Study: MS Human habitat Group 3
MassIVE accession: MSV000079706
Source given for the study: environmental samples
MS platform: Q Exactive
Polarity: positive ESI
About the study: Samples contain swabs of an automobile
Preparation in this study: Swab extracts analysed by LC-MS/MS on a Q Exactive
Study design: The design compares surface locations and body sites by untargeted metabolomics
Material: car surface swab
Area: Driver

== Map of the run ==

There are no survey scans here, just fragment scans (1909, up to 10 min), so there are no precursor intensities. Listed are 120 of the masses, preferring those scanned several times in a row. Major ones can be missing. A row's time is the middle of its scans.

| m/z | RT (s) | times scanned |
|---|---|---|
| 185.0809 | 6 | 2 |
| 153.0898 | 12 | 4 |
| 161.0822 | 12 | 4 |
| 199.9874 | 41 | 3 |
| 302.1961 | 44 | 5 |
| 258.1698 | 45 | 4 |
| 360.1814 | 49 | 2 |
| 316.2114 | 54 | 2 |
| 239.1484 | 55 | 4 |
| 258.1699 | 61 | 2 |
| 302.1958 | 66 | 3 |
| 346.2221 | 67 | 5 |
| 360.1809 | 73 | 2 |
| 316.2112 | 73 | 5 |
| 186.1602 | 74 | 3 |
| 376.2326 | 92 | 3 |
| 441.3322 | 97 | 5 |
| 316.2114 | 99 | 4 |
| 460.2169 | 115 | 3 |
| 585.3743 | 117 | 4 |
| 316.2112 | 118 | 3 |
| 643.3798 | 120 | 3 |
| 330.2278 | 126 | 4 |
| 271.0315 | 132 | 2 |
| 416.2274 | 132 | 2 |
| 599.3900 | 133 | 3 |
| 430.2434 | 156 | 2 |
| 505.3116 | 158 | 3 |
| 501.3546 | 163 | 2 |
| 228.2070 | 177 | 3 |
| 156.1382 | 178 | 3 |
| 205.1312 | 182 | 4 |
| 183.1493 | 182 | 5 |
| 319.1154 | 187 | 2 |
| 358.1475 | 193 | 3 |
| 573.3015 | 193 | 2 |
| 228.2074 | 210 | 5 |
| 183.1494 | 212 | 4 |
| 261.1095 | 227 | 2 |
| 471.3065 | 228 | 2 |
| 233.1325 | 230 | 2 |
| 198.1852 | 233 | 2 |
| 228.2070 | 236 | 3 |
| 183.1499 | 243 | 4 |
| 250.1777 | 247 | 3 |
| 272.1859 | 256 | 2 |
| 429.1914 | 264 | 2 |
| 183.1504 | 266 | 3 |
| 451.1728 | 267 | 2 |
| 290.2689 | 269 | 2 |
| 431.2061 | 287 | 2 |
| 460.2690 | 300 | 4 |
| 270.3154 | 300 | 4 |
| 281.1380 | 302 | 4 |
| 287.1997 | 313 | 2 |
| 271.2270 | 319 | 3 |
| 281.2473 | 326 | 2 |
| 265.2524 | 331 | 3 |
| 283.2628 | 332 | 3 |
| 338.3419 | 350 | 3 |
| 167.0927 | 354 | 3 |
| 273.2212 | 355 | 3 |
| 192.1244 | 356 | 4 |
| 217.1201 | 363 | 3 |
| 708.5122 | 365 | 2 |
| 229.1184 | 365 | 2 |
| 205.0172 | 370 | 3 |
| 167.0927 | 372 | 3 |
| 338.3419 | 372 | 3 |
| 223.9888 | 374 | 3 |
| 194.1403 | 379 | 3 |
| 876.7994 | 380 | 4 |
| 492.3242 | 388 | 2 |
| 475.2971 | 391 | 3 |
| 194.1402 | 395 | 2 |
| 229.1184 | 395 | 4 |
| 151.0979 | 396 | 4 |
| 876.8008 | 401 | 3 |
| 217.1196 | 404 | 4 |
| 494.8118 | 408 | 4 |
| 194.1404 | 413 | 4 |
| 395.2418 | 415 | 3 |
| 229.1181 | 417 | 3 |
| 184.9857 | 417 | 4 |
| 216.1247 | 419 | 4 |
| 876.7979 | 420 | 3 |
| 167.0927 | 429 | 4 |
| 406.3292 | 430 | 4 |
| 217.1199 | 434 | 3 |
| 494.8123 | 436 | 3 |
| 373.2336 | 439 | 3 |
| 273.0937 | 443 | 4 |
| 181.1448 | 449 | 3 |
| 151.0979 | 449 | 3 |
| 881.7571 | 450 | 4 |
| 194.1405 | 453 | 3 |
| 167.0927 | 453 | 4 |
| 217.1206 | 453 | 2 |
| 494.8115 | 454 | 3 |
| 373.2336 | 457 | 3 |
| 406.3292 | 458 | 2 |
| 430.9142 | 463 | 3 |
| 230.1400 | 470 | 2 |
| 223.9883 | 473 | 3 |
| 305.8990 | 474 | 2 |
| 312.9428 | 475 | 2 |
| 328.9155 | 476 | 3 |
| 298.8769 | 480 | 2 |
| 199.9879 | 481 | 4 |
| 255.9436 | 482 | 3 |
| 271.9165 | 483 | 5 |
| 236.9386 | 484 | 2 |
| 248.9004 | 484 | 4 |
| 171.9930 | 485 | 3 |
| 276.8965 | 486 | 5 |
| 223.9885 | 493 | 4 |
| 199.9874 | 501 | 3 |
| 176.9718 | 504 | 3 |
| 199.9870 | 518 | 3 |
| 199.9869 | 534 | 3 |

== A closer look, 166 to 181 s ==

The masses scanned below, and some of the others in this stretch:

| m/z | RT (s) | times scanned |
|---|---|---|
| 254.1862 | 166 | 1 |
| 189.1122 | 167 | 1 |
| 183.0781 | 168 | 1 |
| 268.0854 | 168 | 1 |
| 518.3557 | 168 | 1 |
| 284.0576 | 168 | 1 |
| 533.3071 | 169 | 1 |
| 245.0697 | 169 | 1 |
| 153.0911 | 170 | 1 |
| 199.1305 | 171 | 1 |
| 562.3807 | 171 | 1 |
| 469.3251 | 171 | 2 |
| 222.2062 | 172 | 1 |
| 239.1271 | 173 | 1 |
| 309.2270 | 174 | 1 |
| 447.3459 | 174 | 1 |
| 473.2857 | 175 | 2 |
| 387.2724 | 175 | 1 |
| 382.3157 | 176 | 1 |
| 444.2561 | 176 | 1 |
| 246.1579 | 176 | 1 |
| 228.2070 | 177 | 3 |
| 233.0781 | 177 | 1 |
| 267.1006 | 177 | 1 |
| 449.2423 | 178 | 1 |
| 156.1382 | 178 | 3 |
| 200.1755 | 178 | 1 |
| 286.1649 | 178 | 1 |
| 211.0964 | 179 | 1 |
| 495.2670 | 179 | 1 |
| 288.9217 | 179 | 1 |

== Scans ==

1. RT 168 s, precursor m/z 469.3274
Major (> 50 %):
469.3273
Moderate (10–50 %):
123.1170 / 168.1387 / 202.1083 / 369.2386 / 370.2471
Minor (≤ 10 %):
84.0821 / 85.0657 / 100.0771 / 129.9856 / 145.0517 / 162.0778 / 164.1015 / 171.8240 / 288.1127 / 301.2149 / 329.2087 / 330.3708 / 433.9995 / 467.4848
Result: Tentative formulas, best first: C25H45N2O6+, score 0.34. Small ions: 168.1387 C10H18NO+, 162.0778 C7H8N5+, 123.1170 C9H15+.

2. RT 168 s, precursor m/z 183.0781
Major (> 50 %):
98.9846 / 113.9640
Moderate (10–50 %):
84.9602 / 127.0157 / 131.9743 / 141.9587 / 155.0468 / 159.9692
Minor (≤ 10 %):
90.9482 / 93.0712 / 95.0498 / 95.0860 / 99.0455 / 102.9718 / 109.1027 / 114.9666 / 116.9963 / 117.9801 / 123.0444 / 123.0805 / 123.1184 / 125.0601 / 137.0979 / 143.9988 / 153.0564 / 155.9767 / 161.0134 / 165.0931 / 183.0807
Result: The ion is C6H16O4P+. A better scan would help confirm this. Much of the strong signal is not assigned to this ion.

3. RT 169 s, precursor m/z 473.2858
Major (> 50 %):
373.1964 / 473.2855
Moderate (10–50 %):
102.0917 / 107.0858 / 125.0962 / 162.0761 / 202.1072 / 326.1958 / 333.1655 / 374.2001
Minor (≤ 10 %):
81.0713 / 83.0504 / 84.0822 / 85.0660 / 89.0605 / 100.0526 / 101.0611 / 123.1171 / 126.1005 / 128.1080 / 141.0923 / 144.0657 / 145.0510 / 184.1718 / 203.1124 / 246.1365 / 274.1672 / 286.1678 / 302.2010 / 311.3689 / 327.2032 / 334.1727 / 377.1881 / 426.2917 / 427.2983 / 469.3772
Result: Tentative formulas, best first: C23H41N2O8+, score 0.40. Small ions: 145.0510 C7H5N4+, 125.0962 C8H13O+, 123.1171 C9H15+, 107.0858 C8H11+, 102.0917 C5H12NO+.

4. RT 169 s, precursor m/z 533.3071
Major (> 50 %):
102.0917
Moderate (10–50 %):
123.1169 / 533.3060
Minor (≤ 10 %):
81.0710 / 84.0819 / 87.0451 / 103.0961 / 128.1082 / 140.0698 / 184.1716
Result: Small ions: 123.1169 C9H15+, 102.0917 C5H12NO+.

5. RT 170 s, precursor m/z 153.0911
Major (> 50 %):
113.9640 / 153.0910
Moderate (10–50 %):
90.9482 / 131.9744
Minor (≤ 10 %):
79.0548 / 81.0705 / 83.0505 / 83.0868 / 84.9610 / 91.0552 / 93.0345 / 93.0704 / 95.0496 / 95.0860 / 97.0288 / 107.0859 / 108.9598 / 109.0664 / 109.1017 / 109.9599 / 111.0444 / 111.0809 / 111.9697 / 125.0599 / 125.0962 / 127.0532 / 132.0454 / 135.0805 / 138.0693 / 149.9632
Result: Best ion formula, uncertain: C9H13O2+.

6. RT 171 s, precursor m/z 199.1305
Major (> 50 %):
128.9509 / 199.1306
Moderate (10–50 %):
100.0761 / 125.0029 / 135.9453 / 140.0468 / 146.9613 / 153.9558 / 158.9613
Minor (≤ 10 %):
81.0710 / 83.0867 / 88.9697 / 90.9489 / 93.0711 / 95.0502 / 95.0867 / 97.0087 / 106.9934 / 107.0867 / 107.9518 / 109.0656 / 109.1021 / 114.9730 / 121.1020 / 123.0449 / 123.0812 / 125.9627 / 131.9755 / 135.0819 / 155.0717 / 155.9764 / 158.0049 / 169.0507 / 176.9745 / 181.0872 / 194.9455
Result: Small ions: 123.0812 C8H11O+.

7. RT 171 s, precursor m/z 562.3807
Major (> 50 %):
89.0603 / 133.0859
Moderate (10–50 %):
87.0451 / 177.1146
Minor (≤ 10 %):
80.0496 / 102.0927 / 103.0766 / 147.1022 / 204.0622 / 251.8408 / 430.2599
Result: The ion is C25H56NO12+. Likely class: Organooxygen compounds.
Peak assignments:
- 87.0451 C4H7O2+
- 89.0603 C4H9O2+
- 103.0766 C5H11O2+
- 133.0859 C6H13O3+
- 147.1022 C7H15O3+
- 177.1146 C11H15NO+•

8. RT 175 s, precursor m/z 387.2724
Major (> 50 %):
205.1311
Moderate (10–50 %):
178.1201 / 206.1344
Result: The ion is C20H36N4NaO2+.
Peak assignments:
- 178.1201 C9H17NNaO+
- 205.1311 C10H18N2NaO+

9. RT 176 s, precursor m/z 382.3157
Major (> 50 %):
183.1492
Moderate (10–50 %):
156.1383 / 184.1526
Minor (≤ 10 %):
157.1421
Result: Best ion formula, uncertain: C20H40N5O2+. This ion alone may not settle the call.
Peak assignments:
- 156.1383 C9H18NO+
- 183.1492 C10H19N2O+

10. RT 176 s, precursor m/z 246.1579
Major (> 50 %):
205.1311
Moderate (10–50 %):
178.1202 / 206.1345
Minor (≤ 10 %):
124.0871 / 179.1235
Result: The ion is C12H21N3NaO+. This ion alone may not settle the call.
Peak assignments:
- 124.0871 C6H10N3+
- 178.1202 C9H17NNaO+
- 205.1311 C10H18N2NaO+

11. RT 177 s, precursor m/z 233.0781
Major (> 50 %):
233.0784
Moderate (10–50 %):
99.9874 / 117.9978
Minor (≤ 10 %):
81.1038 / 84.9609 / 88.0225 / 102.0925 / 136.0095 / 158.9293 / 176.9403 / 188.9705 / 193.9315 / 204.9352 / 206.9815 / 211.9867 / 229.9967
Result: The ion is C11H14NaO4+. This ion alone may not settle the call.

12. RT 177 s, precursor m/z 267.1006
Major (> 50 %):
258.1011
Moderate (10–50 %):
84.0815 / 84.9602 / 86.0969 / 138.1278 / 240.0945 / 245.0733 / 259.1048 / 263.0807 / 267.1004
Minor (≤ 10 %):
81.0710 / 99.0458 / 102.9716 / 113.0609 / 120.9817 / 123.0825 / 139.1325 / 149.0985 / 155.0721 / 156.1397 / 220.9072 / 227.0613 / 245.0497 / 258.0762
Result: Small ions: 138.1278 C9H16N+, 86.0969 C5H12N+, 84.0815 C5H10N+.

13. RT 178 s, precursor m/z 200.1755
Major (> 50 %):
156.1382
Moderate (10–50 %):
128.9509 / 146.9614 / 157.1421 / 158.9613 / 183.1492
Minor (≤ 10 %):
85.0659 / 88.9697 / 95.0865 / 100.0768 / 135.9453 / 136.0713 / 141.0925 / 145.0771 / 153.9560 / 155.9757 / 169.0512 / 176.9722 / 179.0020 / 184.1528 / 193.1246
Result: The ion is C10H22N3O+.
Peak assignments:
- 156.1382 C9H18NO+
- 183.1492 C10H19N2O+

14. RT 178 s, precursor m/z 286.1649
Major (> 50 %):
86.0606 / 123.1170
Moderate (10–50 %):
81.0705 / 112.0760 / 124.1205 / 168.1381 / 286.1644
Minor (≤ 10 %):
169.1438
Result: Likely formula C14H23NO5 ([M+H]+, ion C14H24NO5+).
Peak assignments:
- 81.0705 C6H9+
- 86.0606 C4H8NO+
- 112.0760 C6H10NO+
- 123.1170 C9H15+
- 168.1381 C10H18NO+
- 286.1644 C14H24NO5+ precursor
Ranked candidates for C14H23NO5 [M+H]+:
- CC1(C)CC(OC(=O)CCC(=O)O)CC(C)(C)N1C=O (in silico) (21%)
- something else (79%)

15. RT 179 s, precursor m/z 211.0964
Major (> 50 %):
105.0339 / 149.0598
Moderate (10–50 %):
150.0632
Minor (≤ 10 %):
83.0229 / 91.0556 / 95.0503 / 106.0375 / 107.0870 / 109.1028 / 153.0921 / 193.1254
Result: Likely 2-(2-Hydroxyethoxy)ethyl benzoate, O=C(OCCOCCO)c1ccccc1 (C11H14O4, [M+H]+). Likely class: Benzene and substituted derivatives.
Peak assignments:
- 105.0339 C7H5O+ benzoyl
- 149.0598 C9H9O2+
Ranked candidates for C11H14O4 [M+H]+:
- 2-(2-Hydroxyethoxy)ethyl benzoate, O=C(OCCOCCO)c1ccccc1 (75%)
- something else (25%)

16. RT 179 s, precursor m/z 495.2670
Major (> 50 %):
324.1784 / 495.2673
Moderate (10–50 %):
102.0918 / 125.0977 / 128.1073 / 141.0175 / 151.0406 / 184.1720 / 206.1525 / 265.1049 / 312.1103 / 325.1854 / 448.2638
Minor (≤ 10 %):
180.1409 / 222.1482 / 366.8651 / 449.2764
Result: Small ions: 128.1073 C7H14NO+, 102.0918 C5H12NO+.

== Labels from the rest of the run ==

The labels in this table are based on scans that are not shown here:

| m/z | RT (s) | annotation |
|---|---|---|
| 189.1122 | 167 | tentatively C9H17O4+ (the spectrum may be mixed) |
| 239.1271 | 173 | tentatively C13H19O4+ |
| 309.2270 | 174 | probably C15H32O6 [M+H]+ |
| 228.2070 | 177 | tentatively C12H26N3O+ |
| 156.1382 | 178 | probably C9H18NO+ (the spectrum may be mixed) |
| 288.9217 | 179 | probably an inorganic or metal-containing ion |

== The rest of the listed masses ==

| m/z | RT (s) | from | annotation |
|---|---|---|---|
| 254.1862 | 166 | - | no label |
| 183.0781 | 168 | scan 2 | probably C6H16O4P+ (the spectrum may be mixed) |
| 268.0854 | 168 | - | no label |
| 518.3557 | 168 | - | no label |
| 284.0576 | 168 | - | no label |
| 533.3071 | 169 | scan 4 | no label |
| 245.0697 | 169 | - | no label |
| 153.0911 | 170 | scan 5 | tentatively C9H13O2+ |
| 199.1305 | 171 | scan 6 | no label |
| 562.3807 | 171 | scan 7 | C25H56NO12+ |
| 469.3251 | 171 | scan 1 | no label |
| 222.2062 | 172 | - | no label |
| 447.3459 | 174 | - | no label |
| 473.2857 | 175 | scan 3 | no label |
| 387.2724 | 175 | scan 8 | C20H36N4NaO2+ |
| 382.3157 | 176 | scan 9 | tentatively C20H40N5O2+ |
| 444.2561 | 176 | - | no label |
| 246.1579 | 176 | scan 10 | probably C12H21N3NaO+ |
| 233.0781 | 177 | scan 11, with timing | probably [M+Na]+ of the molecule that gives 211.0964 (likely 2-(2-Hydroxyethoxy)ethyl benzoate), usually a lab contaminant |
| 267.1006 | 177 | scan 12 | no label |
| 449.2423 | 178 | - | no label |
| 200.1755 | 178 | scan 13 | C10H22N3O+ |
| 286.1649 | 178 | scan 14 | probably C14H23NO5 [M+H]+ |
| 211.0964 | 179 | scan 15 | likely 2-(2-Hydroxyethoxy)ethyl benzoate, C11H14O4 [M+H]+, usually a lab contaminant |
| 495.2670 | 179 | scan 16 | no label |

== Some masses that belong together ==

- At 179 s, 2 masses probably come from one molecule, likely 2-(2-Hydroxyethoxy)ethyl benzoate (C11H14O4), usually a lab contaminant: 211.0964 [M+H]+ and 233.0781 [M+Na]+.